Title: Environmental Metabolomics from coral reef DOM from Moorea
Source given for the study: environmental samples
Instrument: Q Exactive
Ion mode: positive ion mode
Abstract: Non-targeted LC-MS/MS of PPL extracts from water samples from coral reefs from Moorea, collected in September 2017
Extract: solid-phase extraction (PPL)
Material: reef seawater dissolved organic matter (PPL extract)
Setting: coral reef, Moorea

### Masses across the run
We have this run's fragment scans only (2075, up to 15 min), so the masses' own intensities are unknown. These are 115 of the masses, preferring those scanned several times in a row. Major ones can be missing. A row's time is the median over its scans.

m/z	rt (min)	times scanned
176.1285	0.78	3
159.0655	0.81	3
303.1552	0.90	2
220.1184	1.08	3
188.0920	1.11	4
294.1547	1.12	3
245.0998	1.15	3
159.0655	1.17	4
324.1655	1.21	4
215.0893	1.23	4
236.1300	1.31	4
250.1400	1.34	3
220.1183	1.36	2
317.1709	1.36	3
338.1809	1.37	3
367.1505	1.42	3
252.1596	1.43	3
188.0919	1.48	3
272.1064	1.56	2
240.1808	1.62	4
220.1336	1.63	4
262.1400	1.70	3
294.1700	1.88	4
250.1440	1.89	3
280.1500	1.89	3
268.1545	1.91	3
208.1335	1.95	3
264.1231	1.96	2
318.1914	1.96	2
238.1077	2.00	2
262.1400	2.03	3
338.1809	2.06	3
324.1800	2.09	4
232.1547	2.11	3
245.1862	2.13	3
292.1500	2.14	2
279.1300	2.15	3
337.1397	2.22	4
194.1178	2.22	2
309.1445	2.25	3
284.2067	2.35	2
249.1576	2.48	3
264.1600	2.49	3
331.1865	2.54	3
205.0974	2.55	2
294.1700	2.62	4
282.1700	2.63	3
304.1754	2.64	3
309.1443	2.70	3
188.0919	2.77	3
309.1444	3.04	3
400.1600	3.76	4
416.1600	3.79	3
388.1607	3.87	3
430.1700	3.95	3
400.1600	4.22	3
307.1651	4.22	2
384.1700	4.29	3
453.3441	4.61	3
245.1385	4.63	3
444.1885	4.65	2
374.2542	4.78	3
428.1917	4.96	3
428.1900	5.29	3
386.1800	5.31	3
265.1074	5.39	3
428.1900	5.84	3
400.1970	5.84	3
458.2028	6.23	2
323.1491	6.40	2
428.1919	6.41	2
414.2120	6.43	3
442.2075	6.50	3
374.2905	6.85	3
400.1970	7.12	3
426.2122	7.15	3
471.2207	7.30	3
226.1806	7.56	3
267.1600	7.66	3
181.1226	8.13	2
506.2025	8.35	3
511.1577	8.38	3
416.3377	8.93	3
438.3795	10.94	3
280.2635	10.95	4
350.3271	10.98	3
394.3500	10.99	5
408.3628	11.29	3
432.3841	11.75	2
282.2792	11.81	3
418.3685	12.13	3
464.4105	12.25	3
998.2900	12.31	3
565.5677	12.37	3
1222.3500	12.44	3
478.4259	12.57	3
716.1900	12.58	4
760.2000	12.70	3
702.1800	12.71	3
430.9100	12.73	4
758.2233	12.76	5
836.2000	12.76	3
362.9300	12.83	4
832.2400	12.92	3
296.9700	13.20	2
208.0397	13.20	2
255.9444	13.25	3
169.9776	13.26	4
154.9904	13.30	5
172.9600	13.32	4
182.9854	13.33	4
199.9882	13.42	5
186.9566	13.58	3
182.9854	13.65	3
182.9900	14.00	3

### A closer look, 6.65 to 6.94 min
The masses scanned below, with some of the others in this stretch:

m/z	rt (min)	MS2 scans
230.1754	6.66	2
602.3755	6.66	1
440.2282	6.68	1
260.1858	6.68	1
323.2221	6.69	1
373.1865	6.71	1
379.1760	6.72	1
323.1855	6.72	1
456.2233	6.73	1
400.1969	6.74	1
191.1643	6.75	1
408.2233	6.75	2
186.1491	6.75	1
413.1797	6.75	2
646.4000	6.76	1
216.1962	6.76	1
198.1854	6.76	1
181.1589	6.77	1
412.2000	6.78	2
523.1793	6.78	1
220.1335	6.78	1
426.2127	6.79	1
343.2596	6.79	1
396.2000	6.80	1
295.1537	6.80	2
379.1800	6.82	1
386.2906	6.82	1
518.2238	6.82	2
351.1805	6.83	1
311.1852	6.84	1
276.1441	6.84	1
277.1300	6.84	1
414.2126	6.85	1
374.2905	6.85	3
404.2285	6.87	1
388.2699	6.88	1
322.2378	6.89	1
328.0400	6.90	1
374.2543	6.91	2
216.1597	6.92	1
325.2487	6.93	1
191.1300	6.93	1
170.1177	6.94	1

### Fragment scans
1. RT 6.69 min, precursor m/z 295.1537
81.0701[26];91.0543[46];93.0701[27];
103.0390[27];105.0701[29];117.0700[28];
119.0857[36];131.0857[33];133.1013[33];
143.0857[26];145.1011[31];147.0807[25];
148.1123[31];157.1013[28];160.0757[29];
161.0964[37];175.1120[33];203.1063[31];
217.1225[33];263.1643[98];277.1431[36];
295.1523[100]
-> Likely formula C16H22O5 ([M+H]+, ion C16H23O5+). Estimated probability 0.87.
Annotated peaks:
- m/z 81.0701 C6H9+
- m/z 91.0543 C7H7+
- m/z 93.0701 C7H9+
- m/z 103.0390 C4H7O3+
- m/z 105.0701 C8H9+
- m/z 117.0700 C9H9+
- m/z 119.0857 C9H11+
- m/z 131.0857 C10H11+
- m/z 133.1013 C10H13+
- m/z 143.0857 C11H11+
- m/z 145.1011 C11H13+
- m/z 147.0807 C10H11O+
- m/z 157.1013 C12H13+
- m/z 161.0964 C11H13O+
- m/z 175.1120 C12H15O+
- m/z 203.1063 C13H15O2+
- m/z 217.1225 C14H17O2+
- m/z 277.1431 C16H21O4+
- m/z 295.1523 C16H23O5+ precursor

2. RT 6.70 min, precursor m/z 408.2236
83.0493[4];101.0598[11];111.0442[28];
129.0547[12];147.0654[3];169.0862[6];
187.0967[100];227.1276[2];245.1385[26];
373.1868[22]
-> Likely formula C18H30O9 ([M+NH4]+, ion C18H34NO9+). Estimated probability 0.99.
Annotated peaks:
- m/z 83.0493 C5H7O+
- m/z 101.0598 C5H9O2+
- m/z 111.0442 C6H7O2+
- m/z 129.0547 C6H9O3+
- m/z 169.0862 C9H13O3+
- m/z 187.0967 C9H15O4+
- m/z 245.1385 C12H21O5+
- m/z 373.1868 C18H29O8+
Chance of each structure for C18H30O9 [M+NH4]+:
- CC(COC(=O)CCCCC(=O)O)OCC(C)OC(=O)CCCCC(=O)O 19%
- CC(COCC(C)OC(=O)CCCCC(=O)O)OC(=O)CCCCC(=O)O (in silico) 8%
- not listed 73%

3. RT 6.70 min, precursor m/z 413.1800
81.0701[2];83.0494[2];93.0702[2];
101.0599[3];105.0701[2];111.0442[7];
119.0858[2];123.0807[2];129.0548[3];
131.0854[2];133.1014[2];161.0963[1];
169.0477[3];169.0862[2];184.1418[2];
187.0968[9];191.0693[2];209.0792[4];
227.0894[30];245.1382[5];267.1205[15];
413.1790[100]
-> Comes out with scan 2, and together they fit one molecule, C18H30O9, as [M+NH4]+ there and [M+Na]+ here. The ion is then C18H30NaO9+.
Annotated peaks:
- m/z 81.0701 C6H9+
- m/z 83.0494 C5H7O+
- m/z 93.0702 C7H9+
- m/z 101.0599 C5H9O2+
- m/z 105.0701 C8H9+
- m/z 111.0442 C6H7O2+
- m/z 119.0858 C9H11+
- m/z 123.0807 C8H11O+
- m/z 129.0548 C6H9O3+
- m/z 131.0854 C10H11+
- m/z 133.1014 C10H13+
- m/z 161.0963 C11H13O+
- m/z 169.0477 C6H10NaO4+
- m/z 169.0862 C9H13O3+
- m/z 187.0968 C9H15O4+
- m/z 209.0792 C9H14NaO4+
- m/z 227.0894 C9H16NaO5+
- m/z 245.1382 C12H21O5+
- m/z 267.1205 C12H20NaO5+
- m/z 413.1790 C18H30NaO9+ precursor

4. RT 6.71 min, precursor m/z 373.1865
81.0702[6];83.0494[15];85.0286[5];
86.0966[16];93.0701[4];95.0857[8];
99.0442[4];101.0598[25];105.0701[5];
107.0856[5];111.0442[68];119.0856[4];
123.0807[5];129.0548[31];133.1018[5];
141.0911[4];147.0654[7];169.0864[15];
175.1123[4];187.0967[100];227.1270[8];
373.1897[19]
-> Elutes with scan 2, and together they fit one molecule, C18H30O9, as [M+NH4]+ there and [M+H-H2O]+ here. Going by this scan only: The ion at 187.0967 would be the monomer if this is a proton-bound dimer. Low-mass fragments fit 169.0864 C9H13O3+, 147.0654 C6H11O4+, 129.0548 C6H9O3+, 123.0807 C8H11O+, 111.0442 C6H7O2+, 107.0856 C8H11+, 105.0701 C8H9+, 101.0598 C5H9O2+, 95.0857 C7H11+, 86.0966 C5H12N+, 83.0494 C5H7O+, 81.0702 C6H9+. No confident formula. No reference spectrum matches.

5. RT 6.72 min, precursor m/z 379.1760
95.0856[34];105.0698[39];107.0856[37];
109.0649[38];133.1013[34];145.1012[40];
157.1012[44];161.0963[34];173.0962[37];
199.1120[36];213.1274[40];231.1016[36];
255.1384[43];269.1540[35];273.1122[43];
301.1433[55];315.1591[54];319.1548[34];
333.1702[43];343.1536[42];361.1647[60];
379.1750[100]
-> Likely formula C20H26O7 ([M+H]+, ion C20H27O7+). Estimated probability 0.94.
Annotated peaks:
- m/z 95.0856 C7H11+
- m/z 105.0698 C8H9+
- m/z 107.0856 C8H11+
- m/z 109.0649 C7H9O+
- m/z 133.1013 C10H13+
- m/z 145.1012 C11H13+
- m/z 157.1012 C12H13+
- m/z 161.0963 C11H13O+
- m/z 173.0962 C12H13O+
- m/z 199.1120 C14H15O+
- m/z 213.1274 C15H17O+
- m/z 231.1016 C14H15O3+
- m/z 255.1384 C17H19O2+
- m/z 269.1540 C18H21O2+
- m/z 273.1122 C16H17O4+
- m/z 301.1433 C18H21O4+
- m/z 315.1591 C19H23O4+
- m/z 319.1548 C18H23O5+
- m/z 333.1702 C19H25O5+
- m/z 343.1536 C20H23O5+
- m/z 361.1647 C20H25O6+
- m/z 379.1750 C20H27O7+ precursor

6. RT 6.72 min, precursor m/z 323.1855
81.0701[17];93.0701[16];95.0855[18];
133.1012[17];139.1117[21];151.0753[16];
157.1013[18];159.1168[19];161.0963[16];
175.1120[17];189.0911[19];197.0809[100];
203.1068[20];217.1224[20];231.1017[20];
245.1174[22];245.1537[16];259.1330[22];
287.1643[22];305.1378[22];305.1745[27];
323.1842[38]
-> Ion formula C18H27O5+; adduct and structure open. Estimated probability 0.97.
Annotated peaks:
- m/z 81.0701 C6H9+
- m/z 93.0701 C7H9+
- m/z 95.0855 C7H11+
- m/z 133.1012 C10H13+
- m/z 139.1117 C9H15O+
- m/z 151.0753 C9H11O2+
- m/z 157.1013 C12H13+
- m/z 159.1168 C12H15+
- m/z 161.0963 C11H13O+
- m/z 175.1120 C12H15O+
- m/z 189.0911 C12H13O2+
- m/z 197.0809 C10H13O4+
- m/z 203.1068 C13H15O2+
- m/z 217.1224 C14H17O2+
- m/z 245.1174 C15H17O3+
- m/z 245.1537 C16H21O2+
- m/z 259.1330 C16H19O3+
- m/z 287.1643 C18H23O3+
- m/z 305.1745 C18H25O4+
- m/z 323.1842 C18H27O5+ precursor

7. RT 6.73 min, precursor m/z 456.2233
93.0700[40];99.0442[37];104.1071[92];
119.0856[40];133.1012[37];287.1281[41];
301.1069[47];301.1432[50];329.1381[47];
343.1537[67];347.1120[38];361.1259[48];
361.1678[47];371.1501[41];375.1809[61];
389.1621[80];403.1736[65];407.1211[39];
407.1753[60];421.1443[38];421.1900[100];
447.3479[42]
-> Ion formula probably C22H34NO9+.

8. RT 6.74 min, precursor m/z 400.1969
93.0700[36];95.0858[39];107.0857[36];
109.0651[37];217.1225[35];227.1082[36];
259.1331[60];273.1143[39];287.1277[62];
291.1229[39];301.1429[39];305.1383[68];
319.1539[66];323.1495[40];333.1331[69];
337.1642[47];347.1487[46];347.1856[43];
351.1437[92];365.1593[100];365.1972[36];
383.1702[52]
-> Likely formula C19H26O8 ([M+NH4]+, ion C19H30NO8+). Estimated probability 0.96.
Annotated peaks:
- m/z 93.0700 C7H9+
- m/z 95.0858 C7H11+
- m/z 107.0857 C8H11+
- m/z 109.0651 C7H9O+
- m/z 217.1225 C14H17O2+
- m/z 259.1331 C16H19O3+
- m/z 287.1277 C17H19O4+
- m/z 291.1229 C16H19O5+
- m/z 301.1429 C18H21O4+
- m/z 305.1383 C17H21O5+
- m/z 319.1539 C18H23O5+
- m/z 323.1495 C17H23O6+
- m/z 333.1331 C18H21O6+
- m/z 337.1642 C18H25O6+
- m/z 347.1487 C19H23O6+
- m/z 351.1437 C18H23O7+
- m/z 365.1593 C19H25O7+
- m/z 383.1702 C19H27O8+

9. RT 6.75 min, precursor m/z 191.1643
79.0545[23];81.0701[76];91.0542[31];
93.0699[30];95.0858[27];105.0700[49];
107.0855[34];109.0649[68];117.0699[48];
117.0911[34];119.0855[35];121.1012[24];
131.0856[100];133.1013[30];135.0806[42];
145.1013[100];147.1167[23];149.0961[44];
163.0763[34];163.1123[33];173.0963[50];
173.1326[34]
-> Likely formula C10H22O3 ([M+H]+, ion C10H23O3+). Some main peaks are unassigned, so the spectrum may be mixed.

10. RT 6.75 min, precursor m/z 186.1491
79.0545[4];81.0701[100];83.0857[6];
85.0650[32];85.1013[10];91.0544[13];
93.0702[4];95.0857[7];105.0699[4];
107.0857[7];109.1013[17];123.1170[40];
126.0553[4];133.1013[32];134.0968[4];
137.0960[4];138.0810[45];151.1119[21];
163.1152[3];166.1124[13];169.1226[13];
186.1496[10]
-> Ion formula C10H20NO2+; adduct and structure open. Estimated probability 1.00.
Annotated peaks:
- m/z 79.0545 C6H7+
- m/z 81.0701 C6H9+
- m/z 83.0857 C6H11+
- m/z 85.0650 C5H9O+
- m/z 85.1013 C6H13+
- m/z 91.0544 C7H7+
- m/z 93.0702 C7H9+
- m/z 95.0857 C7H11+
- m/z 107.0857 C8H11+
- m/z 109.1013 C8H13+
- m/z 123.1170 C9H15+
- m/z 133.1013 C10H13+
- m/z 151.1119 C10H15O+
- m/z 169.1226 C10H17O2+
- m/z 186.1496 C10H20NO2+ precursor

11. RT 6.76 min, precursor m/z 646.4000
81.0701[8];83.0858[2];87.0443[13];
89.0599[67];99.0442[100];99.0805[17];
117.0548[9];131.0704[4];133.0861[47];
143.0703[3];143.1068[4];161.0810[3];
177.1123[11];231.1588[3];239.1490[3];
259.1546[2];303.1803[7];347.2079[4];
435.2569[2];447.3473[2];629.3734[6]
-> Likely formula C29H56O14 ([M+NH4]+, ion C29H60NO14+). Estimated probability 0.99. Likely class: Carboxylic acids and derivatives.
Annotated peaks:
- m/z 81.0701 C6H9+
- m/z 87.0443 C4H7O2+
- m/z 89.0599 C4H9O2+
- m/z 99.0442 C5H7O2+
- m/z 99.0805 C6H11O+
- m/z 117.0548 C5H9O3+
- m/z 133.0861 C6H13O3+
- m/z 143.1068 C8H15O2+
- m/z 177.1123 C8H17O4+
- m/z 303.1803 C15H27O6+
- m/z 629.3734 C29H57O14+
Chance of each structure for C29H56O14 [M+NH4]+:
- C#CCOCCOCCOCCOCCOCCOCCOCCOCCOCCOCCOCCOCCOCCO 21%
- not listed 79%

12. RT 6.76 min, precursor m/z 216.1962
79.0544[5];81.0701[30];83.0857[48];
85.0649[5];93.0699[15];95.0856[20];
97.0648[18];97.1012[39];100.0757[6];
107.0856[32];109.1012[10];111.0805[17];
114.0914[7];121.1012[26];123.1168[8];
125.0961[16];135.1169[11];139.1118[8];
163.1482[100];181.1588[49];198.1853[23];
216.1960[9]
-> Ion formula C12H26NO2+; adduct and structure open. Estimated probability 1.00.
Annotated peaks:
- m/z 79.0544 C6H7+
- m/z 81.0701 C6H9+
- m/z 83.0857 C6H11+
- m/z 85.0649 C5H9O+
- m/z 93.0699 C7H9+
- m/z 95.0856 C7H11+
- m/z 97.0648 C6H9O+
- m/z 97.1012 C7H13+
- m/z 100.0757 C5H10NO+
- m/z 107.0856 C8H11+
- m/z 109.1012 C8H13+
- m/z 111.0805 C7H11O+
- m/z 114.0914 C6H12NO+
- m/z 121.1012 C9H13+
- m/z 123.1168 C9H15+
- m/z 135.1169 C10H15+
- m/z 139.1118 C9H15O+
- m/z 163.1482 C12H19+
- m/z 181.1588 C12H21O+
- m/z 198.1853 C12H24NO+
- m/z 216.1960 C12H26NO2+ precursor

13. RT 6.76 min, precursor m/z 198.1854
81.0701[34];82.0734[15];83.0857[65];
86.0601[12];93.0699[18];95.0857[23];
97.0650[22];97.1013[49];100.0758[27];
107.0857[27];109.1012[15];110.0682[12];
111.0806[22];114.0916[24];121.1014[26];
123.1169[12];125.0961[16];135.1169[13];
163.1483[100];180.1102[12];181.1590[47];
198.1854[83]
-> Ion formula C12H24NO+; adduct and structure open. Estimated probability 1.00.
Annotated peaks:
- m/z 81.0701 C6H9+
- m/z 83.0857 C6H11+
- m/z 86.0601 C4H8NO+
- m/z 93.0699 C7H9+
- m/z 95.0857 C7H11+
- m/z 97.0650 C6H9O+
- m/z 97.1013 C7H13+
- m/z 100.0758 C5H10NO+
- m/z 107.0857 C8H11+
- m/z 109.1012 C8H13+
- m/z 111.0806 C7H11O+
- m/z 114.0916 C6H12NO+
- m/z 121.1014 C9H13+
- m/z 123.1169 C9H15+
- m/z 125.0961 C8H13O+
- m/z 135.1169 C10H15+
- m/z 163.1483 C12H19+
- m/z 181.1590 C12H21O+
- m/z 198.1854 C12H24NO+ precursor

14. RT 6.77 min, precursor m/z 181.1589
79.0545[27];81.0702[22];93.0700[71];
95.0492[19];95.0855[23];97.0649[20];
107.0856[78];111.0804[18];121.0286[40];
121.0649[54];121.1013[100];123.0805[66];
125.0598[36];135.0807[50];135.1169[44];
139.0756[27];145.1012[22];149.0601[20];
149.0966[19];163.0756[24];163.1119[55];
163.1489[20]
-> Ion formula C12H21O+; adduct and structure open. Estimated probability 1.00.
Annotated peaks:
- m/z 79.0545 C6H7+
- m/z 81.0702 C6H9+
- m/z 93.0700 C7H9+
- m/z 95.0492 C6H7O+
- m/z 95.0855 C7H11+
- m/z 97.0649 C6H9O+
- m/z 107.0856 C8H11+
- m/z 111.0804 C7H11O+
- m/z 121.1013 C9H13+
- m/z 123.0805 C8H11O+
- m/z 135.1169 C10H15+
- m/z 163.1489 C12H19+

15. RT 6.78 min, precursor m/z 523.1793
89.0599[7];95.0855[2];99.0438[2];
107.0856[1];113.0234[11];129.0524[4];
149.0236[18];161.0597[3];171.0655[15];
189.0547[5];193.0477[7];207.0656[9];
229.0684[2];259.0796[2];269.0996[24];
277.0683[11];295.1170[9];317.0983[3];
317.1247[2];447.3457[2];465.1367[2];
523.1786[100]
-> Likely formula C23H32O12 ([M+Na]+, ion C23H32NaO12+). Estimated probability 0.95.
Annotated peaks:
- m/z 89.0599 C4H9O2+
- m/z 95.0855 C7H11+
- m/z 99.0438 C5H7O2+
- m/z 107.0856 C8H11+
- m/z 113.0234 C5H5O3+
- m/z 129.0524 C4H10NaO3+
- m/z 149.0236 C8H5O3+
- m/z 161.0597 C10H9O2+
- m/z 171.0655 C8H11O4+
- m/z 189.0547 C11H9O3+
- m/z 193.0477 C8H10NaO4+
- m/z 207.0656 C11H11O4+
- m/z 229.0684 C8H14NaO6+
- m/z 259.0796 C9H16NaO7+
- m/z 269.0996 C11H18NaO6+
- m/z 277.0683 C12H14NaO6+
- m/z 295.1170 C15H19O6+
- m/z 465.1367 C20H26NaO11+
- m/z 523.1786 C23H32NaO12+ precursor

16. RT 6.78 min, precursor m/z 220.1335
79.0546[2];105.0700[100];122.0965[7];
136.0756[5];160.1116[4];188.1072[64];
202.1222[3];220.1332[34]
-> Likely formula C13H17NO2 ([M+H]+, ion C13H18NO2+). Estimated probability 0.75.
Annotated peaks:
- m/z 105.0700 C8H9+
- m/z 122.0965 C8H12N+
- m/z 136.0756 C8H10NO+
- m/z 188.1072 C12H14NO+
- m/z 220.1332 C13H18NO2+ precursor

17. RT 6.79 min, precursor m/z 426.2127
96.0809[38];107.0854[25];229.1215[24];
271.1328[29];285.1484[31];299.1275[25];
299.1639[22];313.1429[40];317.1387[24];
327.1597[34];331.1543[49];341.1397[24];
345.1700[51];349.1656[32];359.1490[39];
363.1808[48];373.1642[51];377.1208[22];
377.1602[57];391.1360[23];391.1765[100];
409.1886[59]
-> Ion formula C21H32NO8+; adduct and structure open. Estimated probability 1.00.
Annotated peaks:
- m/z 107.0854 C8H11+
- m/z 285.1484 C18H21O3+
- m/z 299.1275 C18H19O4+
- m/z 299.1639 C19H23O3+
- m/z 313.1429 C19H21O4+
- m/z 317.1387 C18H21O5+
- m/z 327.1597 C20H23O4+
- m/z 331.1543 C19H23O5+
- m/z 341.1397 C20H21O5+
- m/z 345.1700 C20H25O5+
- m/z 349.1656 C19H25O6+
- m/z 359.1490 C20H23O6+
- m/z 363.1808 C20H27O6+
- m/z 373.1642 C21H25O6+
- m/z 377.1602 C20H25O7+
- m/z 391.1765 C21H27O7+

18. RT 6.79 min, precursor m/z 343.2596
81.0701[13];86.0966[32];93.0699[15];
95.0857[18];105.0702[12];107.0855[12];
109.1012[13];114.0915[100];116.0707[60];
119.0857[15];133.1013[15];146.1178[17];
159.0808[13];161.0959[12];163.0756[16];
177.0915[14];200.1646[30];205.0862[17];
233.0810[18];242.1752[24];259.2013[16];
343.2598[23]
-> Likely formula C18H34N2O4 ([M+H]+, ion C18H35N2O4+). A better scan would help confirm this. Estimated probability 0.84.
Annotated peaks:
- m/z 81.0701 C6H9+
- m/z 86.0966 C5H12N+
- m/z 93.0699 C7H9+
- m/z 95.0857 C7H11+
- m/z 105.0702 C8H9+
- m/z 107.0855 C8H11+
- m/z 109.1012 C8H13+
- m/z 114.0915 C6H12NO+
- m/z 116.0707 C5H10NO2+
- m/z 119.0857 C9H11+
- m/z 133.1013 C10H13+
- m/z 146.1178 C7H16NO2+
- m/z 159.0808 C11H11O+
- m/z 161.0959 C11H13O+
- m/z 163.0756 C10H11O2+
- m/z 177.0915 C11H13O2+
- m/z 200.1646 C11H22NO2+
- m/z 242.1752 C13H24NO3+
- m/z 259.2013 C13H27N2O3+
- m/z 343.2598 C18H35N2O4+ precursor

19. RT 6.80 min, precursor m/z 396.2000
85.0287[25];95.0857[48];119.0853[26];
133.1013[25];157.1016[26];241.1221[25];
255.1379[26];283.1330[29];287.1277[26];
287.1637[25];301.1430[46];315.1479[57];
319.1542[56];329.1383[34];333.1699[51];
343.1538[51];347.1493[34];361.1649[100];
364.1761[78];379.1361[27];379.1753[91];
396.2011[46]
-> Likely formula C18H31NO7 ([M+Na]+, ion C18H31NNaO7+). This ion alone may not settle the call. Estimated probability 0.79.
Annotated peaks:
- m/z 85.0287 C4H5O2+
- m/z 95.0857 C7H11+
- m/z 119.0853 C9H11+
- m/z 133.1013 C10H13+
- m/z 157.1016 C12H13+
- m/z 241.1221 C16H17O2+
- m/z 255.1379 C17H19O2+
- m/z 287.1277 C17H19O4+
- m/z 301.1430 C18H21O4+
- m/z 319.1542 C18H23O5+
- m/z 396.2011 C18H31NNaO7+ precursor

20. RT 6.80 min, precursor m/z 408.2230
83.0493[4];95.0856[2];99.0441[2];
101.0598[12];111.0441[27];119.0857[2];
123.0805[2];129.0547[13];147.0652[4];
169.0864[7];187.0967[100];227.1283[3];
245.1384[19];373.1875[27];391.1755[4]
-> Likely formula C18H30O9 ([M+NH4]+, ion C18H34NO9+). Estimated probability 0.98.
Annotated peaks:
- m/z 83.0493 C5H7O+
- m/z 101.0598 C5H9O2+
- m/z 111.0441 C6H7O2+
- m/z 129.0547 C6H9O3+
- m/z 169.0864 C9H13O3+
- m/z 187.0967 C9H15O4+
- m/z 245.1384 C12H21O5+
Chance of each structure for C18H30O9 [M+NH4]+:
- CC(COC(=O)CCCCC(=O)O)OCC(C)OC(=O)CCCCC(=O)O 19%
- CC(COCC(C)OC(=O)CCCCC(=O)O)OC(=O)CCCCC(=O)O (in silico) 8%
- not listed 73%

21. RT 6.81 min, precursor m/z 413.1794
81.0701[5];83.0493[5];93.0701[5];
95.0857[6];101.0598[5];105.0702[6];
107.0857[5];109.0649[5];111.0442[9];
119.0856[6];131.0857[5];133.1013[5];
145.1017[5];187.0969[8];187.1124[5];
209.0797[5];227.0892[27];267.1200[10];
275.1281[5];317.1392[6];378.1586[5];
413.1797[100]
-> Comes out with scan 2, and the two masses fit one molecule, C18H30O9, as [M+NH4]+ there and [M+Na]+ here. That would make the ion C18H30NaO9+.
Annotated peaks:
- m/z 81.0701 C6H9+
- m/z 83.0493 C5H7O+
- m/z 93.0701 C7H9+
- m/z 95.0857 C7H11+
- m/z 101.0598 C5H9O2+
- m/z 105.0702 C8H9+
- m/z 107.0857 C8H11+
- m/z 109.0649 C7H9O+
- m/z 111.0442 C6H7O2+
- m/z 119.0856 C9H11+
- m/z 131.0857 C10H11+
- m/z 133.1013 C10H13+
- m/z 145.1017 C11H13+
- m/z 187.0969 C9H15O4+
- m/z 187.1124 C13H15O+
- m/z 227.0892 C9H16NaO5+
- m/z 267.1200 C12H20NaO5+
- m/z 275.1281 C16H19O4+
- m/z 317.1392 C18H21O5+
- m/z 413.1797 C18H30NaO9+ precursor

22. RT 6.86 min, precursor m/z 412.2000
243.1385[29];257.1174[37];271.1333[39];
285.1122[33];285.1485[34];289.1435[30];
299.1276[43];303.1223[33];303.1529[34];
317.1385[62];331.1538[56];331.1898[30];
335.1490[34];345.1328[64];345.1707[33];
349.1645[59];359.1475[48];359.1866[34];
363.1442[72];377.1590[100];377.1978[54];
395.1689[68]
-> No confident formula. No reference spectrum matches.

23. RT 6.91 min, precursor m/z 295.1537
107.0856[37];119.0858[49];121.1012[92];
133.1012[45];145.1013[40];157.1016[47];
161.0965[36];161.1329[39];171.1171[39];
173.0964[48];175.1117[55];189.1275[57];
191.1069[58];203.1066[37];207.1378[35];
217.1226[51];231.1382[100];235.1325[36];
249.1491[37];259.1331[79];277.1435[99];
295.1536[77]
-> Likely formula C16H22O5 ([M+H]+, ion C16H23O5+). Estimated probability 0.92.
Annotated peaks:
- m/z 107.0856 C8H11+
- m/z 119.0858 C9H11+
- m/z 121.1012 C9H13+
- m/z 133.1012 C10H13+
- m/z 145.1013 C11H13+
- m/z 157.1016 C12H13+
- m/z 161.0965 C11H13O+
- m/z 161.1329 C12H17+
- m/z 171.1171 C13H15+
- m/z 173.0964 C12H13O+
- m/z 175.1117 C12H15O+
- m/z 189.1275 C13H17O+
- m/z 191.1069 C12H15O2+
- m/z 203.1066 C13H15O2+
- m/z 207.1378 C13H19O2+
- m/z 217.1226 C14H17O2+
- m/z 231.1382 C15H19O2+
- m/z 235.1325 C14H19O3+
- m/z 249.1491 C15H21O3+
- m/z 259.1331 C16H19O3+
- m/z 277.1435 C16H21O4+
- m/z 295.1536 C16H23O5+ precursor

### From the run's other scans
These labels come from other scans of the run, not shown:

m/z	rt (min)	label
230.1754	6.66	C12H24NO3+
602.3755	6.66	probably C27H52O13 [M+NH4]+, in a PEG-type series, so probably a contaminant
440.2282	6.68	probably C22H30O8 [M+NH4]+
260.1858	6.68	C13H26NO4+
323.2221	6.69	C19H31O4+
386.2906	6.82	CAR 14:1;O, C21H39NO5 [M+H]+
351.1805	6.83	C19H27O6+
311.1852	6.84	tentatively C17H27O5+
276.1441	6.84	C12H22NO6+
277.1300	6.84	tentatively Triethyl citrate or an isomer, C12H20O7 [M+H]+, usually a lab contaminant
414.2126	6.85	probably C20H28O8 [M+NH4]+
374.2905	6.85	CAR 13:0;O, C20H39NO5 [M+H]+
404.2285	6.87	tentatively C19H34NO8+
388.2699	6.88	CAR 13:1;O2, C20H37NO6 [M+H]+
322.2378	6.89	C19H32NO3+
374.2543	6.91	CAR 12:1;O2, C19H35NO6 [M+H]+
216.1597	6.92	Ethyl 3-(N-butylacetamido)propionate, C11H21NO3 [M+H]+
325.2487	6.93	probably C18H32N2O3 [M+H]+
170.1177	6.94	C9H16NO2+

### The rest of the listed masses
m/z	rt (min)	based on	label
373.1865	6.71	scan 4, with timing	probably [M+H-H2O]+ of the molecule that gives 408.2233 (C18H30O9)
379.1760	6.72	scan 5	probably C20H26O7 [M+H]+
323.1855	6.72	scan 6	C18H27O5+
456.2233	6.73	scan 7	tentatively C22H34NO9+
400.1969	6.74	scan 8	probably C19H26O8 [M+NH4]+
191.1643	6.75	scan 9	probably C10H22O3 [M+H]+ (the spectrum may be mixed)
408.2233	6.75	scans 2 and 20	probably C18H30O9 [M+NH4]+
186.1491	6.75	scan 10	C10H20NO2+
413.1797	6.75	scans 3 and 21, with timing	probably [M+Na]+ of the molecule that gives 408.2233 (C18H30O9)
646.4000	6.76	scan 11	probably C29H56O14 [M+NH4]+, in a PEG-type series, so probably a contaminant
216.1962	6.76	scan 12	C12H26NO2+
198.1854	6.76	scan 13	C12H24NO+
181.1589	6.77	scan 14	C12H21O+
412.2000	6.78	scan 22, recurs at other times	unknown (perhaps background, or a peak's tail)
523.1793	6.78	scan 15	probably C23H32O12 [M+Na]+
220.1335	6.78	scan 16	probably C13H17NO2 [M+H]+
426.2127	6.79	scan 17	C21H32NO8+
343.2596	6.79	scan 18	probably C18H34N2O4 [M+H]+
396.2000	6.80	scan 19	probably C18H31NO7 [M+Na]+
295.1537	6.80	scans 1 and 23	probably C16H22O5 [M+H]+
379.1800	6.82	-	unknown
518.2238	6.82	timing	probably [M+NH4]+ of the molecule that gives 523.1793 (C23H32O12)
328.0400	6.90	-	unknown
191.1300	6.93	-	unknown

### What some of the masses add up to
- At 6.75 min, 3 masses probably come from one molecule, C18H30O9: 408.2233 [M+NH4]+, 413.1797 [M+Na]+ and 373.1865 [M+H-H2O]+.
- At 6.78 min, 2 masses probably come from one molecule, C23H32O12: 523.1793 [M+Na]+ and 518.2238 [M+NH4]+.